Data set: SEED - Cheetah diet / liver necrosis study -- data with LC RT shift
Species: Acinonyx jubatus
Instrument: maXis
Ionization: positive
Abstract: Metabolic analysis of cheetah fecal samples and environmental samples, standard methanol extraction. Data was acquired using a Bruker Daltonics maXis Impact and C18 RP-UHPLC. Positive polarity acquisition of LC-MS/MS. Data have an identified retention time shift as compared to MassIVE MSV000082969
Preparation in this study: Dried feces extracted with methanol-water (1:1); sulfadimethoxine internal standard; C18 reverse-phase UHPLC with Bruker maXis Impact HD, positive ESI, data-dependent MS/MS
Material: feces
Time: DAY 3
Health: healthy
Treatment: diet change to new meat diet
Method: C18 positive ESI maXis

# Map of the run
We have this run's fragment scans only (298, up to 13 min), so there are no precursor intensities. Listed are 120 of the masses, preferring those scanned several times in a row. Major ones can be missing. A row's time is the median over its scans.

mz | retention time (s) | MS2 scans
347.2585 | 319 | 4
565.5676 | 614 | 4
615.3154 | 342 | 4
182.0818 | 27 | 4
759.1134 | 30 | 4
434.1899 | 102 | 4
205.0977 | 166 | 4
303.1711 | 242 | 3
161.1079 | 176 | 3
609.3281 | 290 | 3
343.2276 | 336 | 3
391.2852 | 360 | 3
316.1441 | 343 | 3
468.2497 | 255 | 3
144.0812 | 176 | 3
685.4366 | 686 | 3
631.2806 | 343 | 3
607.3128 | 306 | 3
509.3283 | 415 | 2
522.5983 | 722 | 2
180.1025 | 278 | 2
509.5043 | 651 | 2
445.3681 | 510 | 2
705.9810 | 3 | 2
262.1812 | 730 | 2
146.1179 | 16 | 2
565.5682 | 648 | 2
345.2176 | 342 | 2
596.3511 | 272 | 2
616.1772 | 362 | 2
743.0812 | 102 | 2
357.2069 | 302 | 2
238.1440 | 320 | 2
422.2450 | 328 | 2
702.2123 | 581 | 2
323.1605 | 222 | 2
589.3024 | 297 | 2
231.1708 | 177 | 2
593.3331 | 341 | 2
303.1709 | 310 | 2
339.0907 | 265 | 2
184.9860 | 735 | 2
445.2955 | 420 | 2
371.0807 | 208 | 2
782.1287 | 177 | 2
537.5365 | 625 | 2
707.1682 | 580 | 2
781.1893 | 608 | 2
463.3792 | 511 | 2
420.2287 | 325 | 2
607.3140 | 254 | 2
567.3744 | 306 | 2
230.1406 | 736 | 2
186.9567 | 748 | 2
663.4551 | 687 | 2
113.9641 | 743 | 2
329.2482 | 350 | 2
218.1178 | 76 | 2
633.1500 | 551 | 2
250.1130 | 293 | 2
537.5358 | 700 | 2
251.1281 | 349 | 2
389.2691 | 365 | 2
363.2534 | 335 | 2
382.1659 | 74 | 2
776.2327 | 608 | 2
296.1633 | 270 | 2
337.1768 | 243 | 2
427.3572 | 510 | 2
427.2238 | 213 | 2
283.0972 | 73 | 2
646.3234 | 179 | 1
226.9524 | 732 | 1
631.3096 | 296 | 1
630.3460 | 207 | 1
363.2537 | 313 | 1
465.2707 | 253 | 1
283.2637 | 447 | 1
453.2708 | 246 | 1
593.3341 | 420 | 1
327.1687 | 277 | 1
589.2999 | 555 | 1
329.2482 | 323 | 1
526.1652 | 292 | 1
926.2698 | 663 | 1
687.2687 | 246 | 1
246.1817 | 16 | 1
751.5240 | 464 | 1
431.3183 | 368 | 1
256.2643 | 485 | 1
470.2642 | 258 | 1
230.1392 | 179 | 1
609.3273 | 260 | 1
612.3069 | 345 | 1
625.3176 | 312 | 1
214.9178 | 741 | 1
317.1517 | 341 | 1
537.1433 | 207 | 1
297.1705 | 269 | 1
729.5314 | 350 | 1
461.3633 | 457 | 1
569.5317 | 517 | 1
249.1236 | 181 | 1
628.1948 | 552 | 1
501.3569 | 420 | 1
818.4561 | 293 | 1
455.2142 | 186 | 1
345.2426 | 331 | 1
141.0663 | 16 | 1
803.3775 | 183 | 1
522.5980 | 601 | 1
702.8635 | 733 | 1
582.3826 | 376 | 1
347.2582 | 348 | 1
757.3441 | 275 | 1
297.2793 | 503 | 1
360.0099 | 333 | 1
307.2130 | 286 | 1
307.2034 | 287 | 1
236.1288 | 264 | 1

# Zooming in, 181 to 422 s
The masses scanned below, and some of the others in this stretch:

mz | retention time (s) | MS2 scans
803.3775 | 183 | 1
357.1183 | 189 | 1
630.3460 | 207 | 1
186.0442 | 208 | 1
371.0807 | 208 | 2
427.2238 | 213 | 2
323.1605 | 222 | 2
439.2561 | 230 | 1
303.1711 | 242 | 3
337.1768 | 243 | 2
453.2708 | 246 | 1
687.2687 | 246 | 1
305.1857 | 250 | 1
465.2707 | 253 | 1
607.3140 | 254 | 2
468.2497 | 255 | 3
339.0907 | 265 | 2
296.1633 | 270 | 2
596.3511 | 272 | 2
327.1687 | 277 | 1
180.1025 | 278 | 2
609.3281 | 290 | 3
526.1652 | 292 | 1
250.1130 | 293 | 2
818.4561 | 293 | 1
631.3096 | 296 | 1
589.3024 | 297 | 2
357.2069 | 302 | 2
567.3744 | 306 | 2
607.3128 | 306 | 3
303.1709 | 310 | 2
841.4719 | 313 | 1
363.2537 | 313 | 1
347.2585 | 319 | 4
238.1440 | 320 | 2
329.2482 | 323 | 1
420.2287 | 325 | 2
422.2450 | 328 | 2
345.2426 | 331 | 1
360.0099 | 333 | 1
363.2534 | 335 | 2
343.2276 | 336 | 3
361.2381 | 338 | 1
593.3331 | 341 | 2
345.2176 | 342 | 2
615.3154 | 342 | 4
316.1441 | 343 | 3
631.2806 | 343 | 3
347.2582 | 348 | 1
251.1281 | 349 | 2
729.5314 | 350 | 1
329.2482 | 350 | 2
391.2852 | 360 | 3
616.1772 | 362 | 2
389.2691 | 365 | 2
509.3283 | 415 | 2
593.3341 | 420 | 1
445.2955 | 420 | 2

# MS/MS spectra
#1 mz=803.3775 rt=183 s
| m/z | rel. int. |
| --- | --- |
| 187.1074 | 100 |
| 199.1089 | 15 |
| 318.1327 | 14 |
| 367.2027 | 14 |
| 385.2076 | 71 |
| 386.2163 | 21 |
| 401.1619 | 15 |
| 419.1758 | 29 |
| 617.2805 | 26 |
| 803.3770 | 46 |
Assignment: Tentative composition C32H60N8NaO10S2+. Another ion of the same compound would help confirm this.
Annotated peaks:
803.3770: C32H60N8NaO10S2+ precursor
187.1074: C8H15N2O3+

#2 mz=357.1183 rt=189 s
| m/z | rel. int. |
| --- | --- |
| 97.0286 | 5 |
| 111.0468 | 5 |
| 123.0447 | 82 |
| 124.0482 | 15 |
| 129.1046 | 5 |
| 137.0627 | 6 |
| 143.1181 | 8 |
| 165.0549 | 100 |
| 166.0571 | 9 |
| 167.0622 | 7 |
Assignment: Tentative composition C16H21O9+. Another ion of the same compound would help confirm this.
Annotated peaks:
165.0549: C9H9O3+
123.0447: C7H7O2+
97.0286: C5H5O2+

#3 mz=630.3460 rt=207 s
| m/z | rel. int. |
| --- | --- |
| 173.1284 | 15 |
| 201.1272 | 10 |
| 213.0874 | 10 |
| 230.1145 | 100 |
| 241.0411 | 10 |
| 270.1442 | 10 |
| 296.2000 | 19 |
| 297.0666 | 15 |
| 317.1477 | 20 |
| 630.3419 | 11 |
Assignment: C27H48N7O10+; most likely C27H47N7O10 as [M+H]+. No structure assigned.
Annotated peaks:
630.3419: C27H48N7O10+ precursor
213.0874: C9H13N2O4+
201.1272: C14H17O+
173.1284: C8H17N2O2+

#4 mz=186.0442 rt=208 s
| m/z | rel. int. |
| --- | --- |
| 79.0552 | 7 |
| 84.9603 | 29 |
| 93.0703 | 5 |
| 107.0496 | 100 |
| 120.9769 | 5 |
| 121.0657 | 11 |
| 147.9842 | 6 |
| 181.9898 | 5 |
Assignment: Low-mass fragments fit 121.0657 C8H9O+, 107.0496 C7H7O+. No formula scored well. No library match.

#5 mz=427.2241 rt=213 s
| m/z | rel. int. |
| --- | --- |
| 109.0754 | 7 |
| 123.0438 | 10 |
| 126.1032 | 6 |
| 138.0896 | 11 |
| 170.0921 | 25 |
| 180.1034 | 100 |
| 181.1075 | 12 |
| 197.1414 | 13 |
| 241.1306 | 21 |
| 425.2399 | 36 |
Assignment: The ion is C24H31N2O5+. This scan alone may not settle the call.

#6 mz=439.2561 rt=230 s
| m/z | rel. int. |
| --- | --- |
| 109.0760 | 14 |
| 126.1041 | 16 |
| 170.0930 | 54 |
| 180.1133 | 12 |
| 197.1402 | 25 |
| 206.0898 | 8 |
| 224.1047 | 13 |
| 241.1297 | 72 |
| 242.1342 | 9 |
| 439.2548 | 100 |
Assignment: C21H35N4O6+; most likely C21H34N4O6 as [M+H]+. No structure assigned.
Annotated peaks:
439.2548: C21H35N4O6+ precursor
241.1297: C10H17N4O3+
224.1047: C12H16O4+•
197.1402: C9H17N4O+
180.1133: C9H14N3O+
170.0930: C7H12N3O2+
109.0760: C6H9N2+

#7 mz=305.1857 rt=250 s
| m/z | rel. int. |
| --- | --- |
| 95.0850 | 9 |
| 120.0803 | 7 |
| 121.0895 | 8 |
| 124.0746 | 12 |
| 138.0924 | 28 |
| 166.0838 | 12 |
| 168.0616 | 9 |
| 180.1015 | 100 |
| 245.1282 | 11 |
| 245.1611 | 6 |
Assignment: The ion is C17H25N2O3+.
Annotated peaks:
245.1282: C14H17N2O2+
180.1015: C10H14NO2+
138.0924: C8H12NO+
120.0803: C8H10N+
95.0850: C7H11+

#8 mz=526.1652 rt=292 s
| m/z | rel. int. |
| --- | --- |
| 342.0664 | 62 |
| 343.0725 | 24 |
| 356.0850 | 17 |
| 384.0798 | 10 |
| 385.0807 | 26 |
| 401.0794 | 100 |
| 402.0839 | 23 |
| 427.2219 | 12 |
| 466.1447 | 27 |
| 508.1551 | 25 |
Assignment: Mass differences fit H2O to 508.1551, C2H4O2 to 466.1447. No formula scored well. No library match.

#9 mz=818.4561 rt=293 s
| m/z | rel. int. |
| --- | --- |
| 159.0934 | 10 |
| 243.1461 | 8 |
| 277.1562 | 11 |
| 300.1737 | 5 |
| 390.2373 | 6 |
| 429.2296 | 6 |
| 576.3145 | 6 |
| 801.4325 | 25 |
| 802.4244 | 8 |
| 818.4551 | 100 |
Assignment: No formula scored well. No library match.

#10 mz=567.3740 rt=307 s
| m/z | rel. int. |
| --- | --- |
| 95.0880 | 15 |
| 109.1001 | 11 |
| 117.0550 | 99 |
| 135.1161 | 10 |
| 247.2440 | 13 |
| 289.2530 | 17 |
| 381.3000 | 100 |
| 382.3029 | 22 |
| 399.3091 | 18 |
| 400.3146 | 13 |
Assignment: Low-mass fragments fit 117.0550 C5H9O3+. No formula scored well. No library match.

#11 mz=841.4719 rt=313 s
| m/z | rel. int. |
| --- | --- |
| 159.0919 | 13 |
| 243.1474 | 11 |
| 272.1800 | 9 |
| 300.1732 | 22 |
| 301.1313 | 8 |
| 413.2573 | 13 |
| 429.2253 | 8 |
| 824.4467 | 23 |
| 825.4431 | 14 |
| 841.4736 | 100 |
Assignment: Mass differences fit NH3 to 824.4467. Low-mass fragments fit 159.0919 C10H11N2+. Possible markers: 159.0919 (tryptophan immonium). No formula scored well. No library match.

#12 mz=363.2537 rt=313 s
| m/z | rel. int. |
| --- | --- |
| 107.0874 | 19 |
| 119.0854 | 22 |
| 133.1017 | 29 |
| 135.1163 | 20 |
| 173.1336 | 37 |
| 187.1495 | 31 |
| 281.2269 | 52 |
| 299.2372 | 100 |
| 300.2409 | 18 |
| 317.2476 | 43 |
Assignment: C22H35O4+; most likely C22H34O4 as [M+H]+. No structure assigned.
Annotated peaks:
317.2476: C21H33O2+
299.2372: C21H31O+
281.2269: C21H29+
187.1495: C14H19+
173.1336: C13H17+
135.1163: C10H15+
133.1017: C10H13+
119.0854: C9H11+

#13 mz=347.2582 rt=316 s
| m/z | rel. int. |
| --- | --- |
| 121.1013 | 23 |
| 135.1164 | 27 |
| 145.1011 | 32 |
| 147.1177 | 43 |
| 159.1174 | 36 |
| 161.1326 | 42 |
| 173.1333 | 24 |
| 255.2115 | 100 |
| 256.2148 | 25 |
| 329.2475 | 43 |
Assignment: The ion is C22H35O3+.
Annotated peaks:
329.2475: C22H33O2+
255.2115: C19H27+
173.1333: C13H17+
161.1326: C12H17+
159.1174: C12H15+
147.1177: C11H15+
145.1011: C11H13+
135.1164: C10H15+
121.1013: C9H13+

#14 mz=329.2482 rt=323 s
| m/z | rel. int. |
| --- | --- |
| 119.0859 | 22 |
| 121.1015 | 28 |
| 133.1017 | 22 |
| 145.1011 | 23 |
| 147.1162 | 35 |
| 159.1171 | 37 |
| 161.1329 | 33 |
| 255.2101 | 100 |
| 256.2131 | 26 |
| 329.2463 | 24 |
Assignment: The ion is C22H33O2+.
Annotated peaks:
329.2463: C22H33O2+ precursor
161.1329: C12H17+
159.1171: C12H15+
147.1162: C11H15+
145.1011: C11H13+
133.1017: C10H13+
121.1015: C9H13+
119.0859: C9H11+

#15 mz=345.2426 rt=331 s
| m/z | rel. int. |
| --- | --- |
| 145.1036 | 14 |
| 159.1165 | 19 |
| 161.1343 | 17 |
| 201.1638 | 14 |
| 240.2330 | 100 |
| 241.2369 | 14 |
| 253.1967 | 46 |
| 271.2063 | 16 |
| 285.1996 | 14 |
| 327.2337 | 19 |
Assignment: Tentative composition C22H33O3+. Much of the strong signal is not assigned to this ion.

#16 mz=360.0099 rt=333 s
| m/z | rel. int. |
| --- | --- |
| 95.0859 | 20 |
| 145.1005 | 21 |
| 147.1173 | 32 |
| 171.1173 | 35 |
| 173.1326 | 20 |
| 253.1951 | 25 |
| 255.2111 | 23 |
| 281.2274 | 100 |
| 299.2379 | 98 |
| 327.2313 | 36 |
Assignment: Low-mass fragments fit 147.1173 C11H15+, 95.0859 C7H11+. No formula scored well. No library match.

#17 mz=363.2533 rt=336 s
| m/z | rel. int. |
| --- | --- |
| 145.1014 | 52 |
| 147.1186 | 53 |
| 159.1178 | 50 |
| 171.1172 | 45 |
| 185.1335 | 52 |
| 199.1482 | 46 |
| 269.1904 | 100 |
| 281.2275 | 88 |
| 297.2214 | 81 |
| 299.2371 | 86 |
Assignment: The ion is C22H35O4+.
Annotated peaks:
299.2371: C21H31O+
297.2214: C21H29O+
281.2275: C21H29+
269.1904: C19H25O+
199.1482: C15H19+
185.1335: C14H17+
171.1172: C13H15+
159.1178: C12H15+
145.1014: C11H13+

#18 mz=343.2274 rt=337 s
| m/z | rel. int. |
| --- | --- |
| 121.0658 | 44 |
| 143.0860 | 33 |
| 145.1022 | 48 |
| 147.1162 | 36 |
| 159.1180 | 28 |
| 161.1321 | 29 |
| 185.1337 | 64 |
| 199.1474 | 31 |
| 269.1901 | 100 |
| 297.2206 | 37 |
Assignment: The ion is C22H31O3+.
Annotated peaks:
269.1901: C19H25O+
185.1337: C14H17+
161.1321: C12H17+
159.1180: C12H15+
147.1162: C11H15+
145.1022: C11H13+
143.0860: C11H11+
121.0658: C8H9O+

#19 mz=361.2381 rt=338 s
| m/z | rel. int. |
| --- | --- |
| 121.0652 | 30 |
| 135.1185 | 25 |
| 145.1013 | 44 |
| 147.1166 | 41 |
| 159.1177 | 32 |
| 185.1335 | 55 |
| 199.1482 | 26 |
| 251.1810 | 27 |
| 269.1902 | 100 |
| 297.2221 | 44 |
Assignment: C22H33O4+; most likely C22H32O4 as [M+H]+. No structure assigned.
Annotated peaks:
297.2221: C21H29O+
269.1902: C19H25O+
251.1810: C19H23+
199.1482: C15H19+
185.1335: C14H17+
159.1177: C12H15+
147.1166: C11H15+
145.1013: C11H13+
121.0652: C8H9O+
Ranked candidates for C22H32O4 [M+H]+:
9alpha-hydroxy-3-oxo-23,24-bisnorchol-4-en-22-oate, CC(C(=O)O)C1CCC2C3CCC4=CC(=O)CCC4(C)C3(O)CCC12C: 10%
CC1CC2C3CCC4=CC(=O)CCC4(C)C3CCC2(C)C1C(O)C(=O)O: 5%
CC(C(=O)O)C1CCC2C3CCC4=CC(=O)CCC4(C)C3CC(O)C12C (in silico): 5%
CC(C(=O)O)C1(O)CCC2C3CCC4=CC(=O)CCC4(C)C3CCC21C: 4%
none of these: 76%

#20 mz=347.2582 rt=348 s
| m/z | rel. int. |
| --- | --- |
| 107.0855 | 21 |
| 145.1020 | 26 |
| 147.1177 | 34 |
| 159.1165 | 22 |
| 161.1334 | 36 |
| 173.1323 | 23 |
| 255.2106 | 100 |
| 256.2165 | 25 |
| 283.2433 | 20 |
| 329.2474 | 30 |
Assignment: Level 3: related to the [M+H-H2O]+ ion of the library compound, CC(C=CC(=O)O)C1CCC2C3CCC4CC(O)CCC4(C)C3CC(O)C12C, with -C2H2 (-26.0157 Da). Ion formula C22H35O3+. Treat the relationship as a lead only.
Annotated peaks:
329.2474: C22H33O2+
283.2433: C21H31+
255.2106: C19H27+
173.1323: C13H17+
161.1334: C12H17+
159.1165: C12H15+
147.1177: C11H15+
145.1020: C11H13+
107.0855: C8H11+

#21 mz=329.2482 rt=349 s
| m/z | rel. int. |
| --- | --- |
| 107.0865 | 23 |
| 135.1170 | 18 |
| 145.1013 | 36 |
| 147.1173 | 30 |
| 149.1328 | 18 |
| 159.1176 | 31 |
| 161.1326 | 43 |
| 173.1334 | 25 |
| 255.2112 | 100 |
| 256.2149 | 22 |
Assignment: The ion is C22H33O2+.
Annotated peaks:
255.2112: C19H27+
173.1334: C13H17+
161.1326: C12H17+
159.1176: C12H15+
149.1328: C11H17+
147.1173: C11H15+
145.1013: C11H13+
135.1170: C10H15+
107.0865: C8H11+

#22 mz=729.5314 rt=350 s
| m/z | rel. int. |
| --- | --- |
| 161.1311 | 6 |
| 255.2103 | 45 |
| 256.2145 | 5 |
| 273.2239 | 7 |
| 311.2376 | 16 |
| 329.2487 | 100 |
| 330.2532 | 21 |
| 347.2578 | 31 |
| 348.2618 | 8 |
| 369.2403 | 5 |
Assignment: Tentative composition C44H73O8+.
Annotated peaks:
347.2578: C22H35O3+
329.2487: C22H33O2+
311.2376: C22H31O+
255.2103: C19H27+

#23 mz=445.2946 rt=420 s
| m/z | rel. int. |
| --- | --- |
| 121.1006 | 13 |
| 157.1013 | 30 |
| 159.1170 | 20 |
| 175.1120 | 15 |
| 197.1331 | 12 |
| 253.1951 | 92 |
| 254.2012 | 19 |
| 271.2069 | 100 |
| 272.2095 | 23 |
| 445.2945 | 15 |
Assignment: C27H41O5+; most likely C27H40O5 as [M+H]+. No structure assigned. Class: Steroids and steroid derivatives.
Annotated peaks:
445.2945: C27H41O5+ precursor
271.2069: C19H27O+
253.1951: C19H25+
197.1331: C15H17+
175.1120: C12H15O+
159.1170: C12H15+
157.1013: C12H13+
121.1006: C9H13+

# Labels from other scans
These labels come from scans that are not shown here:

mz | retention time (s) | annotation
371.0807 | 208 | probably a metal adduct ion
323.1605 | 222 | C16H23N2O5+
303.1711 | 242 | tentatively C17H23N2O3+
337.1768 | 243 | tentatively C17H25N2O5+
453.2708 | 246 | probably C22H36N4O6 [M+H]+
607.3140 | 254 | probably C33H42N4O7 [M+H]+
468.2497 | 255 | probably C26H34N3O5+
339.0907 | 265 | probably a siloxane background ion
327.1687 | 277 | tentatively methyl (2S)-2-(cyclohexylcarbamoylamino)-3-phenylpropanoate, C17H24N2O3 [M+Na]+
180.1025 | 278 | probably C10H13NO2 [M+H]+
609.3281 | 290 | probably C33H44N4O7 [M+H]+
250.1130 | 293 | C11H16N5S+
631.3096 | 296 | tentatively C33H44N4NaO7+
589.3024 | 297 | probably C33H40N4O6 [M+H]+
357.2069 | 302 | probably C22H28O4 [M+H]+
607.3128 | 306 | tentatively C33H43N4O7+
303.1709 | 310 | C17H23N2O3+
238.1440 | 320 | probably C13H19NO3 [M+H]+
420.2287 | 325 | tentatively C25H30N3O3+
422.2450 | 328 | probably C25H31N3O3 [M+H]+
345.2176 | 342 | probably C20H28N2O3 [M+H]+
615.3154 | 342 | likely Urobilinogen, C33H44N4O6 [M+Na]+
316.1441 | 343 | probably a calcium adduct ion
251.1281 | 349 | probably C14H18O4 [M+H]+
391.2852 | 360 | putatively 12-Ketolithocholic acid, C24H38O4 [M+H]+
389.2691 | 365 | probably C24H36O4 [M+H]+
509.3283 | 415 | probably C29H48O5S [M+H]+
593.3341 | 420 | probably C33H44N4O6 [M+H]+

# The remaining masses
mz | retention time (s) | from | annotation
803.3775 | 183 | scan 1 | tentatively C32H60N8NaO10S2+
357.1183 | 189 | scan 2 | tentatively C16H21O9+
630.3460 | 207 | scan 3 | probably C27H47N7O10 [M+H]+
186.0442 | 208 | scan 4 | unknown
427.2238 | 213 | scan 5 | probably C24H31N2O5+
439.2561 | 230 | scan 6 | probably C21H34N4O6 [M+H]+
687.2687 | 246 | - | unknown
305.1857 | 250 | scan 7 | C17H25N2O3+
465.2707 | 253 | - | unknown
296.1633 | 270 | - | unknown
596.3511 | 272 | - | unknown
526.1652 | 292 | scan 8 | unknown
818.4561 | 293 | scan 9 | unknown
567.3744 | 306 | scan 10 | unknown
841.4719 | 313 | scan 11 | unknown
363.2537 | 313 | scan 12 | probably C22H34O4 [M+H]+
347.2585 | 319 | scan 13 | C22H35O3+
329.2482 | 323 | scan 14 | C22H33O2+
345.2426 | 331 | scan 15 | tentatively C22H33O3+ (the spectrum may be mixed)
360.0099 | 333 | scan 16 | unknown
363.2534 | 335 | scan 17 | C22H35O4+
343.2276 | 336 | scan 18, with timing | probably [M+H-H2O]+ of the molecule that gives 361.2381 (C22H32O4)
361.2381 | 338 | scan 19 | probably C22H32O4 [M+H]+
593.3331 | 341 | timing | probably [M+H]+ of the molecule that gives 615.3154 (likely Urobilinogen)
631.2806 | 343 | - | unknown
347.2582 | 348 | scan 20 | C22H35O3+
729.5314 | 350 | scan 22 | tentatively C44H73O8+
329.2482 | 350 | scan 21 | C22H33O2+
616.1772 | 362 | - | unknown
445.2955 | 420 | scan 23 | probably C27H40O5 [M+H]+

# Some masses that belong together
- At 338 s, 2 masses probably come from one molecule, C22H32O4: 361.2381 [M+H]+ and 343.2276 [M+H-H2O]+.
- At 342 s, 2 masses probably come from one molecule, likely Urobilinogen (C33H44N4O6): 615.3154 [M+Na]+ and 593.3331 [M+H]+.